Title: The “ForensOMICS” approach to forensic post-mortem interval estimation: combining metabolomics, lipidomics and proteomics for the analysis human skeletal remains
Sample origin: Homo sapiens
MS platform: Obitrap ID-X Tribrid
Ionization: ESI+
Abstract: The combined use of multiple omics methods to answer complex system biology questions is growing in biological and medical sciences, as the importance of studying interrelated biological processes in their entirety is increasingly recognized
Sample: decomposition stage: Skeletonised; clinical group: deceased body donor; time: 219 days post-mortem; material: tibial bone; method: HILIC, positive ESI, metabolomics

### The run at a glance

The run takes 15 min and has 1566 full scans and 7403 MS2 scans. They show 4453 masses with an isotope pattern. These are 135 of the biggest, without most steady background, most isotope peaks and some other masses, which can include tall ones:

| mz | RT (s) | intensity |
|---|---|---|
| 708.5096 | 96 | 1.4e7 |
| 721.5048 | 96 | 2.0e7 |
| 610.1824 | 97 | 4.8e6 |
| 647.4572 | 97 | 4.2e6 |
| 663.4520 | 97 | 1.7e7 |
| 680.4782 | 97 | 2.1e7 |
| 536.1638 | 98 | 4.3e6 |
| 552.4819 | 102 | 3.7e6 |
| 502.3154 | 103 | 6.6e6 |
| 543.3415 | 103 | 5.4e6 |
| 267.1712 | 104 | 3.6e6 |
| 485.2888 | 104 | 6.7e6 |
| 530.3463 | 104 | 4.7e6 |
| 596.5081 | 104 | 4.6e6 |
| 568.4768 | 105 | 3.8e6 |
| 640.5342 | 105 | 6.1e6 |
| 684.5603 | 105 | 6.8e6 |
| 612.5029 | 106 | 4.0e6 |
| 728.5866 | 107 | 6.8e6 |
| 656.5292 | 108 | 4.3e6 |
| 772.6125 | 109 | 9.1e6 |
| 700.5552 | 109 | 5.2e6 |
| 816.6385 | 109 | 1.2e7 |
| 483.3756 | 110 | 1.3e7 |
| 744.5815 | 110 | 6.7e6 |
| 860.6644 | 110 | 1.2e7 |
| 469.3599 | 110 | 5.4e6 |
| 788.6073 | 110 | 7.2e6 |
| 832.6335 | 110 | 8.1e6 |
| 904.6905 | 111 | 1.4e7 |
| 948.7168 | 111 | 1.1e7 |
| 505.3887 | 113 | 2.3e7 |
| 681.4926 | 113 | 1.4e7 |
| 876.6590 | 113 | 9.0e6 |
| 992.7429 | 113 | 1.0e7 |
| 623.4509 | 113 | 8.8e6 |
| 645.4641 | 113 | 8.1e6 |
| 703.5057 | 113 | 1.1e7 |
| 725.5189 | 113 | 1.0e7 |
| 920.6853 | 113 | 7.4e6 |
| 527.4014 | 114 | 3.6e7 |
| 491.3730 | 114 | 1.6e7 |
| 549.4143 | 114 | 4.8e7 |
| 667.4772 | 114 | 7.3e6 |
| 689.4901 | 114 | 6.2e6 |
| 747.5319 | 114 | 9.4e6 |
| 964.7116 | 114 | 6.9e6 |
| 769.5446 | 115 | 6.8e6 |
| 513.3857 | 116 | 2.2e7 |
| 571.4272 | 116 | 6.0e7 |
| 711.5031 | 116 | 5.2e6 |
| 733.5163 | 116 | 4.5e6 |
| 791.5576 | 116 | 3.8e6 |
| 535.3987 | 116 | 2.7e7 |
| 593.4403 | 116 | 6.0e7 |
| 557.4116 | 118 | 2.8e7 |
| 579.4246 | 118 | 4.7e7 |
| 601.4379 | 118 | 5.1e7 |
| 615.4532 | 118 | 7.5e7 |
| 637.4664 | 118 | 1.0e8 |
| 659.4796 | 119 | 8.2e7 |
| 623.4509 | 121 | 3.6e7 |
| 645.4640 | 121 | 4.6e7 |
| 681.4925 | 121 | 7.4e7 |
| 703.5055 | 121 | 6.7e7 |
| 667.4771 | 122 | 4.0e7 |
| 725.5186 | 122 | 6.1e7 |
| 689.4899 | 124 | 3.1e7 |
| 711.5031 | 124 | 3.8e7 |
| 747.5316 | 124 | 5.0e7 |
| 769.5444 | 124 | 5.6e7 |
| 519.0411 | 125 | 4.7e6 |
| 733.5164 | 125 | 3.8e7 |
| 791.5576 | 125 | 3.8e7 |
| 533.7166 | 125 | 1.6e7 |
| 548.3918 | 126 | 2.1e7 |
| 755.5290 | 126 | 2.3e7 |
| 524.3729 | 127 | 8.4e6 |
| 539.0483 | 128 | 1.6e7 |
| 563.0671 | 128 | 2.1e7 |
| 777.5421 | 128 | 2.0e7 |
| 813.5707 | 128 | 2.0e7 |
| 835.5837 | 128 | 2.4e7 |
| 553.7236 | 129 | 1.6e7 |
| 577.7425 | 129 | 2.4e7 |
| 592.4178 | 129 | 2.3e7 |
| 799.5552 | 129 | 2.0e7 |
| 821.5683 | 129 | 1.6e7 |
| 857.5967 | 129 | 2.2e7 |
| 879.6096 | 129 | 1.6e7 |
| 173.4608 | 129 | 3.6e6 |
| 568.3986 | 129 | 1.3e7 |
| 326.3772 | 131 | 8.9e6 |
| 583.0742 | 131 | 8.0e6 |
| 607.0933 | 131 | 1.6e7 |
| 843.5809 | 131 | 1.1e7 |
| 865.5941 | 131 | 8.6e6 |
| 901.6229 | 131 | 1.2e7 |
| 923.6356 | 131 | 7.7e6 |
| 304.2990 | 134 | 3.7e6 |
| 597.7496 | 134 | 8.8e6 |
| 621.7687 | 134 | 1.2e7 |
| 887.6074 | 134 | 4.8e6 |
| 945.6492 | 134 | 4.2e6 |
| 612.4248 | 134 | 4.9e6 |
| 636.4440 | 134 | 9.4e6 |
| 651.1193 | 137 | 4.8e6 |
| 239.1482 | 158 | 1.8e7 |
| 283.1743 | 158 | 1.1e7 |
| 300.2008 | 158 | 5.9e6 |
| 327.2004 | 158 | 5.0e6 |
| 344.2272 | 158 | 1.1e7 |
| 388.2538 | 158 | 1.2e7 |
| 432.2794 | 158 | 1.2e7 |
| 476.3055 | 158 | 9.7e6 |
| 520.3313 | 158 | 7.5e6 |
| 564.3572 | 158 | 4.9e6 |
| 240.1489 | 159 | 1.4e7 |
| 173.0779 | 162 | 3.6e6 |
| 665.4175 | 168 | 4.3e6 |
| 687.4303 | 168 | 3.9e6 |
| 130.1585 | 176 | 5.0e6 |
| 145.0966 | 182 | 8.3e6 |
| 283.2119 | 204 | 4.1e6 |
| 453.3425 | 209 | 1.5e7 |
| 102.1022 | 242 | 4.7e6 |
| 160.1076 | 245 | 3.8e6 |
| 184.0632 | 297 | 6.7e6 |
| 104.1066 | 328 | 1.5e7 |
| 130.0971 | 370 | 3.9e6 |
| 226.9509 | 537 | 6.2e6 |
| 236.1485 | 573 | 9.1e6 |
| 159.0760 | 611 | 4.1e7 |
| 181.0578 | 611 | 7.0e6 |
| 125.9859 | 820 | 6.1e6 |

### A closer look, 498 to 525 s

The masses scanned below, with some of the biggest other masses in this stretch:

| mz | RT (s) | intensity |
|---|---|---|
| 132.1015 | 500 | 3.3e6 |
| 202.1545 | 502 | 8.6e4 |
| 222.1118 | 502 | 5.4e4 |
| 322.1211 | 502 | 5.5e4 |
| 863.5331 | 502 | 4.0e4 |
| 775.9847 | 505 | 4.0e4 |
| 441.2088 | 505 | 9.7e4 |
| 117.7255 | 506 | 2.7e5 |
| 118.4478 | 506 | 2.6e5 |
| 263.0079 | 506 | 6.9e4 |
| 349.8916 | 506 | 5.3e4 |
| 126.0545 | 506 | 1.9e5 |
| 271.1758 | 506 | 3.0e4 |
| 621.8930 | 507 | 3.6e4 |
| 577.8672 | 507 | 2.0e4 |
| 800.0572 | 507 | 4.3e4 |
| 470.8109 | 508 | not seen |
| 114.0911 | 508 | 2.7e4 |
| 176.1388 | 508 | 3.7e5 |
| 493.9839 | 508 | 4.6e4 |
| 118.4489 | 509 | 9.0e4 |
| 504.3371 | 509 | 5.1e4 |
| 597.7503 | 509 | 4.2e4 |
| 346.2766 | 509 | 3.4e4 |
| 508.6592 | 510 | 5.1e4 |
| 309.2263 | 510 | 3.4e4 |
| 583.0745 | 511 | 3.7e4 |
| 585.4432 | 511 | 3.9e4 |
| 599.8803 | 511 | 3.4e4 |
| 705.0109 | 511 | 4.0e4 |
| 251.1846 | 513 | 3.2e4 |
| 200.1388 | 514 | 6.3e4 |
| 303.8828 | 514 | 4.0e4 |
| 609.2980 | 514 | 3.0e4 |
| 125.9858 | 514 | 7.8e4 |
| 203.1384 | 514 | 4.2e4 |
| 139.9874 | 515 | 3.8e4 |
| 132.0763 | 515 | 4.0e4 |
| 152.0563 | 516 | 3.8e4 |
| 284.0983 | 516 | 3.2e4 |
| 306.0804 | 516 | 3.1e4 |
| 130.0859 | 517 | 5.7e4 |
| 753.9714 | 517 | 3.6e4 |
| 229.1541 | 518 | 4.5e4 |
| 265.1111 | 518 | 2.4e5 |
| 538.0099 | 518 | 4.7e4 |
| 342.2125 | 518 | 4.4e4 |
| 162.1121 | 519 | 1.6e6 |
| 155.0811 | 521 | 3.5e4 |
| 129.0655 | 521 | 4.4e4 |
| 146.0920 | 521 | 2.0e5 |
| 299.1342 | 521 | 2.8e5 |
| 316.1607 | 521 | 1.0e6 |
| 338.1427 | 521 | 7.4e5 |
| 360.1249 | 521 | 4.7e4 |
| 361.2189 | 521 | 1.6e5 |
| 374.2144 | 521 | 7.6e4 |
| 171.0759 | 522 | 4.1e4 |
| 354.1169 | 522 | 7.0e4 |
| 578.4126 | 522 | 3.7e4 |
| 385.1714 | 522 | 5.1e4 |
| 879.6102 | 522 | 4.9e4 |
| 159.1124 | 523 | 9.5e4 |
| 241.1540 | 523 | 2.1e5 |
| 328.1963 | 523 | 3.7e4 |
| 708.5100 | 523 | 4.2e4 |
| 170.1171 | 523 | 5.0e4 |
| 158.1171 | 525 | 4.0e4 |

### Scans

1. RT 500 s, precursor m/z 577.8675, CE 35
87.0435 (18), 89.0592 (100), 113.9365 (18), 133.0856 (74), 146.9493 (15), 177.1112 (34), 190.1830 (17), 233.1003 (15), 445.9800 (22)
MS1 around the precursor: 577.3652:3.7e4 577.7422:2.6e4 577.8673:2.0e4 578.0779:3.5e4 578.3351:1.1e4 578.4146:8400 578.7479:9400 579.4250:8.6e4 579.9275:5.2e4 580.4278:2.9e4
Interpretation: No annotation. The spectrum may be mixed.

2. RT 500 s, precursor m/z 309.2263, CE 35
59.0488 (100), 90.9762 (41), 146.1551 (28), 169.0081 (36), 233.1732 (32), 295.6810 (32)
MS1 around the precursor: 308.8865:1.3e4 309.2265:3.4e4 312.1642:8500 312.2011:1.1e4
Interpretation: Tentatively PPG (5), CC(O)COC(C)COC(C)COC(C)COC(C)CO (C15H32O6, [M+H]+).

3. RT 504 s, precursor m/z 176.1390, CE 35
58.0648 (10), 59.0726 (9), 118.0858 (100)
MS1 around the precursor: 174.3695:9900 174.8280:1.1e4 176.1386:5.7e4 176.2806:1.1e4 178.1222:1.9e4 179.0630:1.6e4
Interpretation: Tentative composition C7H18N3O2+. Confidence 0.84.
Peaks: 58.0648: C3H8N+; 118.0858: C5H12NO2+ (loss of C2H6N2)

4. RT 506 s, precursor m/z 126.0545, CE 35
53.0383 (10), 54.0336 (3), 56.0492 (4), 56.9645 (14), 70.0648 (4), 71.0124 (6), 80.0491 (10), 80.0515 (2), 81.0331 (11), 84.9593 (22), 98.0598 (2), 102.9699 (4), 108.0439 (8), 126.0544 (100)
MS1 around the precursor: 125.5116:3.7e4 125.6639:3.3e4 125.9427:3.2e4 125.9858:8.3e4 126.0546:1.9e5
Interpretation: C6H8NO2+; most likely C6H7NO2 as [M+H]+. No structure assigned. Confidence 0.79.
Candidates for C6H7NO2 [M+H]+, with the chance of each: 7-methyl-4H-1,4-oxazepin-5-one, CC1=CC(=O)NC=CO1 (0.09); 2-methyl-4H-1,4-oxazepin-5-one, CC1=CNC(=O)C=CO1 (0.06); Cc1occc(=O)c1N (in silico) (0.04); 2-methyl-1,4-oxazepin-6-ol, CC1=CN=CC(O)=CO1 (0.03); Cc1c(N)occc1=O (in silico) (0.03); other (0.75)
Peaks: 53.0383: C4H5+ (loss of C2H3NO2); 54.0336: C3H4N+ (loss of C3H4O2); 56.0492: C3H6N+ (loss of C3H2O2); 70.0648: C4H8N+ (loss of C2O2); 71.0124: C3H3O2+ (loss of C3H5N); 80.0491: C5H6N+ (loss of CH2O2); 81.0331: C5H5O+ (loss of CH3NO); 98.0598: C5H8NO+ (loss of CO); 108.0439: C6H6NO+ (loss of H2O); 126.0544: C6H8NO2+ precursor

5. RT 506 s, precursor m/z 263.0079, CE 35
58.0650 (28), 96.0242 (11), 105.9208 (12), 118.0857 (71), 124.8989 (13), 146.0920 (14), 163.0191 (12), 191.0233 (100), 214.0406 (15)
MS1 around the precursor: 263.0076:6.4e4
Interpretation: Unassigned.

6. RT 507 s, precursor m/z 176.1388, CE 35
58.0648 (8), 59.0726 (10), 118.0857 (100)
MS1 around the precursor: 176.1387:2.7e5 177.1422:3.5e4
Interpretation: Tentative composition C7H18N3O2+. Confidence 0.84.
Peaks: 58.0648: C3H8N+; 118.0857: C5H12NO2+ (loss of C2H6N2)

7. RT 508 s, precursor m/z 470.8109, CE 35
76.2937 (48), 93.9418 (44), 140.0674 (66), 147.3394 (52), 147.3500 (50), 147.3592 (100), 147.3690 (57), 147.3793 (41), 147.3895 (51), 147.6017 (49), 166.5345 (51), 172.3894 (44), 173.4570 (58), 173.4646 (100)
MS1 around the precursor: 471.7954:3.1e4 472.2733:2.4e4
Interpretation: Reads as inorganic or metal-containing ion. A better scan would help confirm this. Confidence 0.78.

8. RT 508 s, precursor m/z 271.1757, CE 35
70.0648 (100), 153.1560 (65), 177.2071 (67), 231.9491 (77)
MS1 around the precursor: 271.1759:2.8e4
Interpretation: The ion is C12H23N4O3+. A better scan would help confirm this. Much of the strong signal is not assigned to this ion.

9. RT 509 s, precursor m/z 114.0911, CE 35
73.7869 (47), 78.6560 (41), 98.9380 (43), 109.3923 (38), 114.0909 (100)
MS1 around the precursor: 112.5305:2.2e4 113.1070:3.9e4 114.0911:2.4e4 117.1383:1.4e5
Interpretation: Tentative composition C6H12NO+. A better scan would help confirm this.

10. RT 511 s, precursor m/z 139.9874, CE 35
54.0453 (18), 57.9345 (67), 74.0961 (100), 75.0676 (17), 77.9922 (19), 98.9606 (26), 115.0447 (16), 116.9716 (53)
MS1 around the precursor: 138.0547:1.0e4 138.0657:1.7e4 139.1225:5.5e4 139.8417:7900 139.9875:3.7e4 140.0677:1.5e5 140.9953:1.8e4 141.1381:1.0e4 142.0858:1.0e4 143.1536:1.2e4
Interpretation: Reads as inorganic or metal-containing ion. A better scan would help confirm this. Confidence 0.78. The spectrum may be mixed.

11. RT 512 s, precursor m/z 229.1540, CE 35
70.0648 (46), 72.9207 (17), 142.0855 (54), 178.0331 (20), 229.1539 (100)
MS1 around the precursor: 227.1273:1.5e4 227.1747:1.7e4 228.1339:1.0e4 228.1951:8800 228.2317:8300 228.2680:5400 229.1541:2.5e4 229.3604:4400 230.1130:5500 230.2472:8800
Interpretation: C11H21N2O3+; most likely C11H20N2O3 as [M+H]+. No structure assigned. Confidence 0.79.
Candidates for C11H20N2O3 [M+H]+, with the chance of each: CC(C)NC(=O)C1CCCN1C(=O)C(C)O (0.15); other (0.85)
Peaks: 70.0648: C4H8N+; 142.0855: C7H12NO2+ (loss of C4H9NO); 229.1539: C11H21N2O3+ precursor

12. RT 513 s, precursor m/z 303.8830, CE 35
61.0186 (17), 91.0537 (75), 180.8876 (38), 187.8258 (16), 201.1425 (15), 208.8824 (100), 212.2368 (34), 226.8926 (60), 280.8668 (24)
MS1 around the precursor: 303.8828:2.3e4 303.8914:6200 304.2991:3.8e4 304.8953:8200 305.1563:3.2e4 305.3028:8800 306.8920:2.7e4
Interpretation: Reads as inorganic or metal-containing ion. A better scan would help confirm this. Confidence 0.78. The spectrum may be mixed.

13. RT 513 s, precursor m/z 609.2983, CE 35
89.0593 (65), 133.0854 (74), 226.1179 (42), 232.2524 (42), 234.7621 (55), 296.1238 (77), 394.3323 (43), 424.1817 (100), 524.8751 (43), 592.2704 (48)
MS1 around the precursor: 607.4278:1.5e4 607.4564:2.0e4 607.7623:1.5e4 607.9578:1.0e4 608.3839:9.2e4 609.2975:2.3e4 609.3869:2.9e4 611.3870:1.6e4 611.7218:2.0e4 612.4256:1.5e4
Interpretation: Tentative composition C26H41N8O9+. A better scan would help confirm this. Confidence 0.70. The spectrum may be mixed.
Peaks: 89.0593: C4H9O2+; 133.0854: C6H13O3+; 226.1179: C10H16N3O3+; 296.1238: C14H14N7O+; 592.2704: C26H38N7O9+ (loss of NH3)

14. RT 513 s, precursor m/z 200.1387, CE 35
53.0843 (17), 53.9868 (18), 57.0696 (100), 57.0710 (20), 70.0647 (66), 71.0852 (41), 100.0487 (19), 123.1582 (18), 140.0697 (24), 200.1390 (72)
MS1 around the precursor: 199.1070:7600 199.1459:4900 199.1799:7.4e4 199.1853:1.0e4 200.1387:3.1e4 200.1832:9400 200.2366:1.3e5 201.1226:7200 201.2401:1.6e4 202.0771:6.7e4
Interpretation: Tentative composition C9H18N3O2+. Confidence 0.80. The spectrum may be mixed.
Peaks: 57.0696: C4H9+; 70.0647: C4H8N+; 71.0852: C5H11+; 140.0697: C7H10NO2+ (loss of C2H8N2); 200.1390: C9H18N3O2+ precursor

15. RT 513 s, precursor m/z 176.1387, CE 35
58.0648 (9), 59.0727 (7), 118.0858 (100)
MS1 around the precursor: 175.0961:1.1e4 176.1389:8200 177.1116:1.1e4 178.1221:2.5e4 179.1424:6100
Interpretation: Tentative composition C7H18N3O2+. Confidence 0.84.
Peaks: 58.0648: C3H8N+; 118.0858: C5H12NO2+ (loss of C2H6N2)

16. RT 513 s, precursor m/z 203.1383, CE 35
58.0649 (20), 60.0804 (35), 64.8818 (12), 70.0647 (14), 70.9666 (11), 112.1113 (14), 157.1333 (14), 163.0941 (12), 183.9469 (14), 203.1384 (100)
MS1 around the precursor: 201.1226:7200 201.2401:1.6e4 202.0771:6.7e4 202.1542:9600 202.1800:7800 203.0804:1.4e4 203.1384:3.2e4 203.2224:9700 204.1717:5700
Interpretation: The ion is C9H19N2O3+. Confidence 0.97.
Candidates for C9H18N2O3 [M+H]+, with the chance of each: 2-[[2-[ethyl(methyl)amino]-2-oxoethyl]amino]butanoic acid, CCC(NCC(=O)N(C)CC)C(=O)O (0.11); other (0.89)
Peaks: 58.0649: C3H8N+; 60.0804: C3H10N+; 70.0647: C4H8N+; 112.1113: C7H14N+ (loss of C2H5NO3); 157.1333: C8H17N2O+ (loss of CH2O2); 203.1384: C9H19N2O3+ precursor

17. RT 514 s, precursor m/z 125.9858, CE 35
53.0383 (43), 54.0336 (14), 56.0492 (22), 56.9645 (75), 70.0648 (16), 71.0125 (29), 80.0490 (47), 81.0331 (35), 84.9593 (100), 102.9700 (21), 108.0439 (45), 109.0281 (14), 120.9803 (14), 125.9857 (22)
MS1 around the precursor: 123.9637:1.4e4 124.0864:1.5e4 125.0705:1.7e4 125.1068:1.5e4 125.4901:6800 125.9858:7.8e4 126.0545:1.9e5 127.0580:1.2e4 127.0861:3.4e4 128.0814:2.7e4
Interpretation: Unassigned. The spectrum may be mixed.

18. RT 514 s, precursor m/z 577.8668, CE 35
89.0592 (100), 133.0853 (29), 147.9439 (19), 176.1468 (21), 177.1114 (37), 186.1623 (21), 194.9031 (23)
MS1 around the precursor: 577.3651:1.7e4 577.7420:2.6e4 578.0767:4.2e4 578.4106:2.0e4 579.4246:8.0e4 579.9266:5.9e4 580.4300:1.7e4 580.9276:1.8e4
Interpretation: Not annotated.

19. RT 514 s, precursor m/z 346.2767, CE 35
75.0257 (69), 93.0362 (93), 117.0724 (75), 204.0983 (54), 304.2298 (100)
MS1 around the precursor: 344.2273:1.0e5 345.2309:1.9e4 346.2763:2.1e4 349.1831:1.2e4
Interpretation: Tentative composition C19H40NO2S+. A better scan would help confirm this. Confidence 0.70.
Peaks: 75.0257: C3H7S+; 93.0362: C3H9OS+; 117.0724: C6H13S+; 304.2298: C16H34NO2S+ (loss of C3H6)

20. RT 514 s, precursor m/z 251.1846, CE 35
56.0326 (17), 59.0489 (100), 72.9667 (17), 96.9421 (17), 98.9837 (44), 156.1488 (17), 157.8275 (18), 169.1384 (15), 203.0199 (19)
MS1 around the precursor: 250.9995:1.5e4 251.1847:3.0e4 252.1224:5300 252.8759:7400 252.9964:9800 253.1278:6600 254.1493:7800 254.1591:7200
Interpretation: Tentative composition C12H27O5+. Much of the strong signal is not assigned to this ion.

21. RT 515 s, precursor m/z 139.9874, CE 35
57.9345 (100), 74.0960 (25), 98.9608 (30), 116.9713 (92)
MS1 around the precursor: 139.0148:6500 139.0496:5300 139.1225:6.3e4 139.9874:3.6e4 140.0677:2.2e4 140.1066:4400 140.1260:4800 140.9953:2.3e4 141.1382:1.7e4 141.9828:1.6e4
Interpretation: Reads as inorganic or metal-containing ion. Confidence 0.80.

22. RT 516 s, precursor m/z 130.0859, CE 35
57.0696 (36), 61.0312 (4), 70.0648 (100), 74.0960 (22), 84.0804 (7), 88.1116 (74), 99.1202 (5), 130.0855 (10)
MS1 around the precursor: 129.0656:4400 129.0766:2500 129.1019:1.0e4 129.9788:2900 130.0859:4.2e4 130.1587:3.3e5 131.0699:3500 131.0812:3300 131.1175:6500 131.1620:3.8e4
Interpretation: C6H12NO2+; most likely C6H11NO2 as [M+H]+. No structure assigned. Confidence 0.94.
Peaks: 57.0696: C4H9+ (loss of C2H3NO2); 70.0648: C4H8N+ (loss of C2H4O2); 74.0960: C4H12N+ (loss of C2O2); 84.0804: C5H10N+ (loss of CH2O2); 130.0855: C6H12NO2+ precursor

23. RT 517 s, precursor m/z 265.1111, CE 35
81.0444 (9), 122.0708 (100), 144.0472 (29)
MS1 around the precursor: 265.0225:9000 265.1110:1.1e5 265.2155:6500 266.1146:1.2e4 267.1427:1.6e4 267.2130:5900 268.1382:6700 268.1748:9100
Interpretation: The ion is C12H17N4OS+. Confidence 1.00.
Peaks: 81.0444: C4H5N2+; 122.0708: C6H8N3+; 144.0472: C6H10NOS+

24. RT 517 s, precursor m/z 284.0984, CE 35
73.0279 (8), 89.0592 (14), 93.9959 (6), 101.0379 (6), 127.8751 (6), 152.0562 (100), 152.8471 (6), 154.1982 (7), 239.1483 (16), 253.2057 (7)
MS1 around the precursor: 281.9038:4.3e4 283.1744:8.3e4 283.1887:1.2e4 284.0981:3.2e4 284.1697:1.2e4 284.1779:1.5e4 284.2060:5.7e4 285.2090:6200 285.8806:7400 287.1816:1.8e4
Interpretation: [M+H]+ of C10H13N5O5; a weak lead is Guanosine, Nc1nc2c(ncn2C2OC(CO)C(O)C2O)c(=O)[nH]1 or something close to it. Confidence 0.55. The spectrum may be mixed.
Candidates for C10H13N5O5 [M+H]+, with the chance of each: Guanosine, Nc1nc2c(ncn2C2OC(CO)C(O)C2O)c(=O)[nH]1 (0.08); O=c1[nH]c(NC2OCC(O)C(O)C2O)nc2nc[nH]c12 (0.06); Nc1nc2nc[nH]c2c(=O)n1C1OCC(O)C(O)C1O (0.05); other (0.81)
Peaks: 73.0279: C3H5O2+; 89.0592: C4H9O2+; 152.0562: C5H6N5O+

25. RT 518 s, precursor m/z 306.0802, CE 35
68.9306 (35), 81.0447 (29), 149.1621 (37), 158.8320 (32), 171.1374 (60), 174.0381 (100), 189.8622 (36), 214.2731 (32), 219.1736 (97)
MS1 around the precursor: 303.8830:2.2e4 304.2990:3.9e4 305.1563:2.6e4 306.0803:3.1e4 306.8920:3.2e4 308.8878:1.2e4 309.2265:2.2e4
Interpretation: Appears at about the same time as scan 24, and together they fit one molecule, C10H13N5O5, as [M+H]+ there and [M+Na]+ here. So this ion is probably C10H13N5NaO5+.

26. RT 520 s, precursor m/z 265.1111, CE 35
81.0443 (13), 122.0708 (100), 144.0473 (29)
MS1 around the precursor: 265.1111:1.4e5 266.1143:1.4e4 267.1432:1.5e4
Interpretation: The ion is C12H17N4OS+. Confidence 1.00.
Peaks: 81.0443: C4H5N2+; 122.0708: C6H8N3+; 144.0473: C6H10NOS+

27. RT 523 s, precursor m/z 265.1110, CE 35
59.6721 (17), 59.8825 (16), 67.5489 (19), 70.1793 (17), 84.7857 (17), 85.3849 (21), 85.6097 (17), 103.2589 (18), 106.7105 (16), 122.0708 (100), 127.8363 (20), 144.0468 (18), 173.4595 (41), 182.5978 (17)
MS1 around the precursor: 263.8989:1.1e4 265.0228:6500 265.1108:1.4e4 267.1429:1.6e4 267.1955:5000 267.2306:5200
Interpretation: The ion is C12H17N4OS+. Much of the strong signal is not assigned to this ion.

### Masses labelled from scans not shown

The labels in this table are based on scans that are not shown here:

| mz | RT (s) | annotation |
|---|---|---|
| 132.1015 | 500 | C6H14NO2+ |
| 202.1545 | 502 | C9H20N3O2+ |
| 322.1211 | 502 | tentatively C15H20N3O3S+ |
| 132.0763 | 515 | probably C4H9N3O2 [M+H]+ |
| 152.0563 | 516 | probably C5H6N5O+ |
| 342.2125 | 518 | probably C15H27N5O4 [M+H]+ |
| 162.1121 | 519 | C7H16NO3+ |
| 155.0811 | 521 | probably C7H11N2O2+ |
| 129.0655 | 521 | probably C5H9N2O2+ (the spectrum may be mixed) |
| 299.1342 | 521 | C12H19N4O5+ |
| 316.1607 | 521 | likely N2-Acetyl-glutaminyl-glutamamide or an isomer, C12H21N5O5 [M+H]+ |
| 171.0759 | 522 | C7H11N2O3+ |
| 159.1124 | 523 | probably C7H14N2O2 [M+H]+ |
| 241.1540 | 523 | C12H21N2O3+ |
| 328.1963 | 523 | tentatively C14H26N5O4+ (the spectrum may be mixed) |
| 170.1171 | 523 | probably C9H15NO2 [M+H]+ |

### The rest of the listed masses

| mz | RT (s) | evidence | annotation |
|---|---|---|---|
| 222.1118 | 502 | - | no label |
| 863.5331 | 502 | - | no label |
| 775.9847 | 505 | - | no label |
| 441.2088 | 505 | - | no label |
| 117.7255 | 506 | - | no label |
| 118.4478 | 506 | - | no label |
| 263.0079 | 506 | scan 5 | no label |
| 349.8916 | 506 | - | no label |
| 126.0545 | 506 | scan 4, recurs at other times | probably C6H7NO2 [M+H]+ (perhaps background, or a peak's tail) |
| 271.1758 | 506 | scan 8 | probably C12H23N4O3+ (the spectrum may be mixed) |
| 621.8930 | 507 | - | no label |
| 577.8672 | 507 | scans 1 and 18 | no label |
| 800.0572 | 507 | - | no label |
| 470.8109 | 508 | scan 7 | probably an inorganic or metal-containing ion (not in the survey scan, so doubtful) |
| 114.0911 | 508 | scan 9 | tentatively C6H12NO+ |
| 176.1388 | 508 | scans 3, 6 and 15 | tentatively C7H18N3O2+ |
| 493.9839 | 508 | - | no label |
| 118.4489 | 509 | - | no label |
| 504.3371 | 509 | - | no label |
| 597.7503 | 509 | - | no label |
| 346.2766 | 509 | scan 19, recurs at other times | tentatively C19H40NO2S+ (perhaps background, or a peak's tail) |
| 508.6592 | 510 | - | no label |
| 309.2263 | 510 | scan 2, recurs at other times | tentatively PPG (5), C15H32O6 [M+H]+, usually a lab contaminant (perhaps background, or a peak's tail) |
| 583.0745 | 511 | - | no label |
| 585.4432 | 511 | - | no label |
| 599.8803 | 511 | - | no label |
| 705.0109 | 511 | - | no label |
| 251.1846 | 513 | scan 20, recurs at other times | tentatively C12H27O5+ (the spectrum may be mixed) (perhaps background, or a peak's tail) |
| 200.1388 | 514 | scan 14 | tentatively C9H18N3O2+ (the spectrum may be mixed) |
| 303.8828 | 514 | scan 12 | probably an inorganic or metal-containing ion |
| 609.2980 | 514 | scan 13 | tentatively C26H41N8O9+ (the spectrum may be mixed) |
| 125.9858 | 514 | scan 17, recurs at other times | no label (perhaps background, or a peak's tail) |
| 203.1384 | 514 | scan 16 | C9H19N2O3+ |
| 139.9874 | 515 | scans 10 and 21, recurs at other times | probably an inorganic or metal-containing ion (perhaps background, or a peak's tail) |
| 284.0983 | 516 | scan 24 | tentatively Guanosine or an isomer, C10H13N5O5 [M+H]+ (the spectrum may be mixed) |
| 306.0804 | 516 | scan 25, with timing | probably [M+Na]+ of the molecule that gives 284.0983 (tentatively Guanosine or an isomer) |
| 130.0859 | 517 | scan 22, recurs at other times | probably C6H11NO2 [M+H]+ (perhaps background, or a peak's tail) |
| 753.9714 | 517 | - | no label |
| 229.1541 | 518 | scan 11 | probably C11H20N2O3 [M+H]+ |
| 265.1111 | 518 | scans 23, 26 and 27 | C12H17N4OS+ |
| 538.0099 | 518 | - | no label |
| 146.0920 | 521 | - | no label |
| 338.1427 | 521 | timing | probably [M+Na]+ of the molecule that gives 316.1607 (likely N2-Acetyl-glutaminyl-glutamamide or an isomer) |
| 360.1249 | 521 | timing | probably [M+2Na-H]+ of the molecule that gives 316.1607 (likely N2-Acetyl-glutaminyl-glutamamide or an isomer) |
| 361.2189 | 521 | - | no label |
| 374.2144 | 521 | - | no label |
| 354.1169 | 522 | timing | probably [M+K]+ of the molecule that gives 316.1607 (likely N2-Acetyl-glutaminyl-glutamamide or an isomer) |
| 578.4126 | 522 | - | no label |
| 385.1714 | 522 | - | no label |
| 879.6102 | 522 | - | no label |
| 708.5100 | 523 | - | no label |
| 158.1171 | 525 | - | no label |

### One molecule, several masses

- At 516 s, 2 masses probably come from one molecule, tentatively Guanosine or an isomer (C10H13N5O5): 284.0983 [M+H]+ and 306.0804 [M+Na]+.
- At 521 s, 4 masses probably come from one molecule, likely N2-Acetyl-glutaminyl-glutamamide or an isomer (C12H21N5O5): 316.1607 [M+H]+, 338.1427 [M+Na]+, 354.1169 [M+K]+ and 360.1249 [M+2Na-H]+.